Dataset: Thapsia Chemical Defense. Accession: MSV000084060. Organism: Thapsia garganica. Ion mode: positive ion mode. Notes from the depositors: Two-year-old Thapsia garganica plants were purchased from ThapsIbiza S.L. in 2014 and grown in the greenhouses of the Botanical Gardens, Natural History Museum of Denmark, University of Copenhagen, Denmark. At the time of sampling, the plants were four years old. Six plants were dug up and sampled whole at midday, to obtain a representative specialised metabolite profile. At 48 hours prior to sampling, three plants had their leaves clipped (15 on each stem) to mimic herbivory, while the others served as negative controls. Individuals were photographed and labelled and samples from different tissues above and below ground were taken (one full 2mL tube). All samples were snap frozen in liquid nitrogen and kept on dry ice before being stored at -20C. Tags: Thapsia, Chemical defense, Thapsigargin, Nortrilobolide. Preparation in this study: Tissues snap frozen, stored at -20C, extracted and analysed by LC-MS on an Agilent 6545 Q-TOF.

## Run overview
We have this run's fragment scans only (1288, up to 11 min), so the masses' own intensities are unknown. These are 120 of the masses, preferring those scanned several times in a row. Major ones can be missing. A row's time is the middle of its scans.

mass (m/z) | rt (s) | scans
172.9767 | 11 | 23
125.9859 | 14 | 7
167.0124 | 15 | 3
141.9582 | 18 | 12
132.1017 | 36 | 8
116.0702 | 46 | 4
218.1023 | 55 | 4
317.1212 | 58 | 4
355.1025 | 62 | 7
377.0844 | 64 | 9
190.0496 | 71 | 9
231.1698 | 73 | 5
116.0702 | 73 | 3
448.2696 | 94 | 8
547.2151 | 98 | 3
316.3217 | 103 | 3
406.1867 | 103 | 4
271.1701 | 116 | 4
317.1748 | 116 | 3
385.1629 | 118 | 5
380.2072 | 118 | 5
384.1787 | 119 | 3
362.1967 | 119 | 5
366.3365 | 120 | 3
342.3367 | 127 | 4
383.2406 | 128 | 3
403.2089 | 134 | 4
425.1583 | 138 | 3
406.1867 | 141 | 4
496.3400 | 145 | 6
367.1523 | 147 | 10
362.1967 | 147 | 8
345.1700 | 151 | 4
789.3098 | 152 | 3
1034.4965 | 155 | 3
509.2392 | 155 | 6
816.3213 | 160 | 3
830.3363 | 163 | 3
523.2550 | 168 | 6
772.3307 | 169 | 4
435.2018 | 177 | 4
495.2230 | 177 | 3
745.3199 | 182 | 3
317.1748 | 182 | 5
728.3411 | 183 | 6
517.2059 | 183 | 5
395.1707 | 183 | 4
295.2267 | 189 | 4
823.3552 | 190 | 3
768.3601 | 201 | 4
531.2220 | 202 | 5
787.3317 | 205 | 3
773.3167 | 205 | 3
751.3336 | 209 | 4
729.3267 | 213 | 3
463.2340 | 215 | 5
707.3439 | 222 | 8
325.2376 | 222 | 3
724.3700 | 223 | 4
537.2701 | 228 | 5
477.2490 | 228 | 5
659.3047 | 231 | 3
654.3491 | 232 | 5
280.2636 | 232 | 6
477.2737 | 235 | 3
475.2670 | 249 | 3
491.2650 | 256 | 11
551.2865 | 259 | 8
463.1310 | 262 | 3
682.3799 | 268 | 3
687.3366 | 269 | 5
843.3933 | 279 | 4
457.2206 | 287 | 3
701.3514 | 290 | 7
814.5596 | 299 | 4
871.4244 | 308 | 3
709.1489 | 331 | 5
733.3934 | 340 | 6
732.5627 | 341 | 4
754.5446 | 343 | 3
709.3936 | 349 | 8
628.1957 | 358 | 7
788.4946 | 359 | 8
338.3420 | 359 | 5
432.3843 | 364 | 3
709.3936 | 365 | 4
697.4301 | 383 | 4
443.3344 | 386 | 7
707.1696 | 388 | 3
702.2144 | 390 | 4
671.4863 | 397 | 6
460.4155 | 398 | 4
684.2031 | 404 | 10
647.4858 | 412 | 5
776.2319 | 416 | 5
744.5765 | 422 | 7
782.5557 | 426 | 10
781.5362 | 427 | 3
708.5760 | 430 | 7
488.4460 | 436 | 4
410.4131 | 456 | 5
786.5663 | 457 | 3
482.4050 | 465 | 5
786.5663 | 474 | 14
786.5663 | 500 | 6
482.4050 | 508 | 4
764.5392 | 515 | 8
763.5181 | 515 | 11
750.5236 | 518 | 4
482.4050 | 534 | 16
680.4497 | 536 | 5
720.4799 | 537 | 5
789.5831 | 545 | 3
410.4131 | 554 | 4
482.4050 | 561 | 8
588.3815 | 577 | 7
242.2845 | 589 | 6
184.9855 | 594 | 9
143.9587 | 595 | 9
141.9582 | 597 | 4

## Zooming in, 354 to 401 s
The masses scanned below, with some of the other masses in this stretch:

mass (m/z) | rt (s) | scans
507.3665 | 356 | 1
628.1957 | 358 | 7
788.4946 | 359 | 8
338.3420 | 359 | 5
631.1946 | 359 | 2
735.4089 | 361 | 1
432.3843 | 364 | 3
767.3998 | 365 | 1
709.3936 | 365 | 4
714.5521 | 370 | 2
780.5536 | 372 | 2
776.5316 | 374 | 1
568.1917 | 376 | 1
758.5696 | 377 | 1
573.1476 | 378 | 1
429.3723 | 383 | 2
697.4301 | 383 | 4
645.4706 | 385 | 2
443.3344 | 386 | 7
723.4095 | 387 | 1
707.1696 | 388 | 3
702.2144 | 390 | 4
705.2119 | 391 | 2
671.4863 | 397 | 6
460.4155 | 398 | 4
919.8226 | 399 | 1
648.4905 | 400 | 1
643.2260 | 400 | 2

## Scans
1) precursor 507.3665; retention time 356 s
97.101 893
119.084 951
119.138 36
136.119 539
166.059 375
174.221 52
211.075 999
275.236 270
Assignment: Best ion formula, uncertain: C28H52NaO6+. This scan alone may not settle the call.

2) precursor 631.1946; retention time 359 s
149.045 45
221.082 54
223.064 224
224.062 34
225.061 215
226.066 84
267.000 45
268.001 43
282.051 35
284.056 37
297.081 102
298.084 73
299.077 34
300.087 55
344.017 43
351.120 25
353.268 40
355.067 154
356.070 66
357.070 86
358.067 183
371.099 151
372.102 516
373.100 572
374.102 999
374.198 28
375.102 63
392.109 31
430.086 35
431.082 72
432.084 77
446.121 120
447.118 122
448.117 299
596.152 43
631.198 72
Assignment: Likely siloxane background ion. This scan alone may not settle the call. Confidence 0.93.

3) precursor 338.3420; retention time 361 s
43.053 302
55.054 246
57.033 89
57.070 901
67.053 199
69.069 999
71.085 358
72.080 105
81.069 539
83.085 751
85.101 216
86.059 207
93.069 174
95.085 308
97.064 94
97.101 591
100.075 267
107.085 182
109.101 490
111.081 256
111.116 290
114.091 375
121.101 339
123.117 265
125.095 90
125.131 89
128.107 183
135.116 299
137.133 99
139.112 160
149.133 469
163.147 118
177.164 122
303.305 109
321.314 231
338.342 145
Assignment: Ion C22H44NO+, likely [M+H]+ of C22H43NO; structure open. Confidence 0.93. Likely class: Fatty Acyls.
Assigned peaks: 43.053: C3H7+ | 55.054: C4H7+ | 57.033: C3H5O+ | 57.070: C4H9+ | 67.053: C5H7+ | 69.069: C5H9+ | 71.085: C5H11+ | 72.080: C4H10N+ | 81.069: C6H9+ | 83.085: C6H11+ | 85.101: C6H13+ | 86.059: C4H8NO+ | 93.069: C7H9+ | 95.085: C7H11+ | 97.064: C6H9O+ | 97.101: C7H13+ | 100.075: C5H10NO+ | 107.085: C8H11+ | 109.101: C8H13+ | 111.081: C7H11O+ | 111.116: C8H15+ | 114.091: C6H12NO+ | 121.101: C9H13+ | 123.117: C9H15+ | 125.095: C8H13O+ | 128.107: C7H14NO+ | 135.116: C10H15+ | 137.133: C10H17+ | 149.133: C11H17+ | 163.147: C12H19+ | 177.164: C13H21+ | 303.305: C22H39+ (H2O + NH3 lost) | 321.314: C22H41O+ (NH3 lost) | 338.342: precursor

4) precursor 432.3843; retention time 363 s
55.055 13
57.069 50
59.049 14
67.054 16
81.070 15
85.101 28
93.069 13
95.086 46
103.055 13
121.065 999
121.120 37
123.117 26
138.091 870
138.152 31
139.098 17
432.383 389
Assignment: Level 2: C28H49NO2 | [M+H]+ | CCCCCCCCCCCCCCCCCCCC(=O)NCCc1ccc(O)cc1 The spectrum does not place double bonds or branches.
Assigned peaks: 57.069: C4H9+ | 67.054: C5H7+ | 81.070: C6H9+ | 85.101: C6H13+ | 93.069: C7H9+ | 95.086: C7H11+ | 121.065: C8H9O+ | 138.091: C8H12NO+ | 432.383: precursor

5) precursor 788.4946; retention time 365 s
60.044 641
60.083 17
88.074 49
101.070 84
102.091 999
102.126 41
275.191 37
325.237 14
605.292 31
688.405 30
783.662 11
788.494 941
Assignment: Low-mass fragments fit 102.091 C5H12NO+, 101.070 C4H9N2O+, 60.044 C2H6NO+.

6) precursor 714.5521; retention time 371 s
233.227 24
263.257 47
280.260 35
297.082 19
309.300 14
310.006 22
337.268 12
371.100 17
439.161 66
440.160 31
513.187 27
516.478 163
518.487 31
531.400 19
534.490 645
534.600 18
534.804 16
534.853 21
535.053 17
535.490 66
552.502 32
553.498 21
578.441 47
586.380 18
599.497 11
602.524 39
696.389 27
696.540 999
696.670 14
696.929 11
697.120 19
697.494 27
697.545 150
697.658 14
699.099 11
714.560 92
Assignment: Tentatively the lipid HexCer 34:2;O3 (C40H75NO9, [M+H]+). This scan alone may not settle the call. Confidence 0.69.
Assigned peaks: 516.478: C34H62NO2+ | 696.540: C40H74NO8+ (H2O lost)

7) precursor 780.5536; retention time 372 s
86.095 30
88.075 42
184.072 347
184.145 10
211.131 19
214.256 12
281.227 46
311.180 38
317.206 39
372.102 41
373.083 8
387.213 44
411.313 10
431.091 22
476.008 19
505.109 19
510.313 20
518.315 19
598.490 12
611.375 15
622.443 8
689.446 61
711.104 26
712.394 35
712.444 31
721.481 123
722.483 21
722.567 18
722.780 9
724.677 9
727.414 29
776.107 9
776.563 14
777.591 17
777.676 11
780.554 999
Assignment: Best ion formula, uncertain: C42H80NNaO8P+. Another ion of the same compound would help confirm this. Confidence 0.87.
Assigned peaks: 88.075: C4H10NO+ | 211.131: C12H19O3+ | 317.206: C18H30NaO3+ | 510.313: C22H50NNaO8P+ | 780.554: precursor

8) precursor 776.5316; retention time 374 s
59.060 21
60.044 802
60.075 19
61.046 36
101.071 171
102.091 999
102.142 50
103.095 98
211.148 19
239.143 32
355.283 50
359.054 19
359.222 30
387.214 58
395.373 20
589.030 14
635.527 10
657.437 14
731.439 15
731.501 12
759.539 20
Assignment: Low-mass fragments fit 101.071 C4H9N2O+, 60.044 C2H6NO+.

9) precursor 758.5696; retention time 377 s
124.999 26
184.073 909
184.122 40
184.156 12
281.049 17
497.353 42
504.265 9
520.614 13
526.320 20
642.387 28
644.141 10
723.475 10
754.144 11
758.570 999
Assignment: Level 3: PC 34:2 | C42H80NO8P | [M+H]+.
Assigned peaks: 184.073: C5H15NO4P+ | 758.570: precursor

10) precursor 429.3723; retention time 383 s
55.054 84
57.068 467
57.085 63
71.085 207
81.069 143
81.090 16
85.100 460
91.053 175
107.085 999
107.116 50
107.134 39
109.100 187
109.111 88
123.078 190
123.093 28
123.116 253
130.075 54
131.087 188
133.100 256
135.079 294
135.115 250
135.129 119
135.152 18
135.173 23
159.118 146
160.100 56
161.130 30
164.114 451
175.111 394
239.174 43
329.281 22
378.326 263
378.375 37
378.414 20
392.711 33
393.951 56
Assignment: Ion C29H49O2+, likely [M+H]+ of C29H48O2; structure open. Confidence 0.82.
Ranked candidates for C29H48O2 [M+H]+: Stigmastane-3,6-dione, CCC(CCC(C)C1CCC2C3CC(=O)C4CC(=O)CCC4(C)C3CCC12C)C(C)C, p=20% | CCC(CCC(C)C1CCC2C3C(=O)C=C4CC(O)CCC4(C)C3CCC12C)C(C)C, p=16% | CCC(CCC(C)C1CCC2C3C(C=O)=C4CC(O)CCC4(C)C3CCC12C)C(C)C, p=4% | none of these, p=60%
Assigned peaks: 55.054: C4H7+ | 71.085: C5H11+ | 81.069: C6H9+ | 85.100: C6H13+ | 107.085: C8H11+ | 109.100: C8H13+ | 123.116: C9H15+ | 133.100: C10H13+ | 175.111: C12H15O+ | 378.326: C28H42+•

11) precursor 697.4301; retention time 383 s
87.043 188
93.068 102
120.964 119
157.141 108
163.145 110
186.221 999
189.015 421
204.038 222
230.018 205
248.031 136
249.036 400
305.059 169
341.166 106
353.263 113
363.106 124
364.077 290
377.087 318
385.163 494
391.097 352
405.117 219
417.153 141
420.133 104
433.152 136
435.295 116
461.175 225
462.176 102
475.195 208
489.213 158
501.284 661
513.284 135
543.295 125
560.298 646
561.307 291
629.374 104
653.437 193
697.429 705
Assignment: Neutral losses: CO2 to 653.437. Low-mass fragments fit 87.043 C4H7O2+.

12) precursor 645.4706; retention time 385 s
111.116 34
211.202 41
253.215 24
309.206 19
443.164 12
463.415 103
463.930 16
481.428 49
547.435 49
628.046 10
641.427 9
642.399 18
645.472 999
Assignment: Best ion formula, uncertain: C39H65O7+. This scan alone may not settle the call. Confidence 0.81.
Assigned peaks: 111.116: C8H15+ | 253.215: C16H29O2+ | 309.206: C18H29O4+ | 463.415: C30H55O3+ | 547.435: C34H59O5+ (C5H6O2 lost) | 645.472: precursor

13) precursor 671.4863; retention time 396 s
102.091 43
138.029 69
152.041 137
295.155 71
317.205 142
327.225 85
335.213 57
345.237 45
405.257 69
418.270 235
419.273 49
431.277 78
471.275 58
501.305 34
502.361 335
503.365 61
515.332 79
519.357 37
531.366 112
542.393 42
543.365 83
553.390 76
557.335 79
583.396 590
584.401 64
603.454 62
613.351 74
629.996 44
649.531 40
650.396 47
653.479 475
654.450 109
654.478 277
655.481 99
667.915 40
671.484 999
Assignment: Best ion formula, uncertain: C39H68NaO7+. This scan alone may not settle the call. Confidence 0.67.
Ranked candidates for C39H68O7 [M+Na]+: Uvaricin, CCCCCCCCCCC(OC(C)=O)C1CCC(C2CCC(C(O)CCCCCCCCCCCCC3=CC(C)OC3=O)O2)O1, p=11% | none of these, p=89%
Assigned peaks: 345.237: C20H34NaO3+ | 405.257: C22H38NaO5+ | 418.270: C25H38O5+• | 515.332: C29H48NaO6+ | 543.365: C31H52NaO6+ | 583.396: C34H56NaO6+ (C5H12O lost) | 603.454: C35H64NaO6+ (C4H4O lost) | 654.478: C39H67NaO6+• | 671.484: precursor

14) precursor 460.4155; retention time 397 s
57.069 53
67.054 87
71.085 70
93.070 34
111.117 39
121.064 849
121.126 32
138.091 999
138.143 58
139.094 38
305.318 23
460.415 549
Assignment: Level 3: C30H53NO2 | [M+H]+ | N-Docosanoyltyramine or isomer | CCCCCCCCCCCCCCCCCCCCCC(=O)NCCc1ccc(O)cc1 Chain isomers are possible.
Assigned peaks: 57.069: C4H9+ | 71.085: C5H11+ | 93.070: C7H9+ | 121.064: C8H9O+ | 138.091: C8H12NO+ | 460.415: precursor

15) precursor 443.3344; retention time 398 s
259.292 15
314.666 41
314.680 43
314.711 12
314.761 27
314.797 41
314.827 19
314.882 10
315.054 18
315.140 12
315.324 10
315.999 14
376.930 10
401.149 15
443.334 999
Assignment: Best ion formula, uncertain: C23H48NaO6+. This scan alone may not settle the call.

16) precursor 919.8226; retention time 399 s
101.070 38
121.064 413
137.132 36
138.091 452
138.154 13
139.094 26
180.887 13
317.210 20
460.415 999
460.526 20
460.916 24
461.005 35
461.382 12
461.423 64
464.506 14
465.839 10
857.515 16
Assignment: Elutes with scan 14, and the two masses fit one molecule, C30H53NO2, as [M+H]+ there and [2M+H]+ here. So this ion is probably C60H107N2O4+.
Assigned peaks: 121.064: C8H9O+ | 138.091: C8H12NO+ | 460.415: C30H54NO2+

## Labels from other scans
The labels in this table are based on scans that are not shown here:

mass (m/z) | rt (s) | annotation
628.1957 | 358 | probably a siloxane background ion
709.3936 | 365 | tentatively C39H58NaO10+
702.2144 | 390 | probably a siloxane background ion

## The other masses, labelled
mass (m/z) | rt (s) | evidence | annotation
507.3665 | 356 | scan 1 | tentatively C28H52NaO6+
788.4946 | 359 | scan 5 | not assigned
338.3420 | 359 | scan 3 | probably C22H43NO [M+H]+
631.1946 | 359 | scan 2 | probably a siloxane background ion
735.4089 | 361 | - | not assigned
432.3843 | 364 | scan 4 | putatively CCCCCCCCCCCCCCCCCCCC(=O)NCCc1ccc(O)cc1 or an isomer, C28H49NO2 [M+H]+
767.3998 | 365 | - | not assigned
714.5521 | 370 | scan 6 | tentatively HexCer 34:2;O3, C40H75NO9 [M+H]+
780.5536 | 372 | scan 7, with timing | probably [M+Na]+ of the molecule that gives 758.5696 (PC 34:2)
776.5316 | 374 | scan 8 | not assigned
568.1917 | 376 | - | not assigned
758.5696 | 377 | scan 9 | PC 34:2, C42H80NO8P [M+H]+
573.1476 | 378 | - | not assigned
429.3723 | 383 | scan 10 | probably C29H48O2 [M+H]+
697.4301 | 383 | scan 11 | not assigned
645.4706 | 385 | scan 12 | tentatively C39H65O7+
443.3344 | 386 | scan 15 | tentatively C23H48NaO6+
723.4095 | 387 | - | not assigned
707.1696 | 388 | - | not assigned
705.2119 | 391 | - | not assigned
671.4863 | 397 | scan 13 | tentatively C39H68NaO7+
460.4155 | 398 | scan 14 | tentatively N-Docosanoyltyramine or an isomer, C30H53NO2 [M+H]+
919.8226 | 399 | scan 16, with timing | probably [2M+H]+ of the molecule that gives 460.4155 (tentatively N-Docosanoyltyramine or an isomer)
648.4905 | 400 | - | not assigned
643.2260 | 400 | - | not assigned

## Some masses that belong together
- At 377 s, 2 masses probably come from one molecule, PC 34:2 (C42H80NO8P): 758.5696 [M+H]+ and 780.5536 [M+Na]+.
- At 398 s, 2 masses probably come from one molecule, tentatively N-Docosanoyltyramine or an isomer (C30H53NO2): 460.4155 [M+H]+ and 919.8226 [2M+H]+.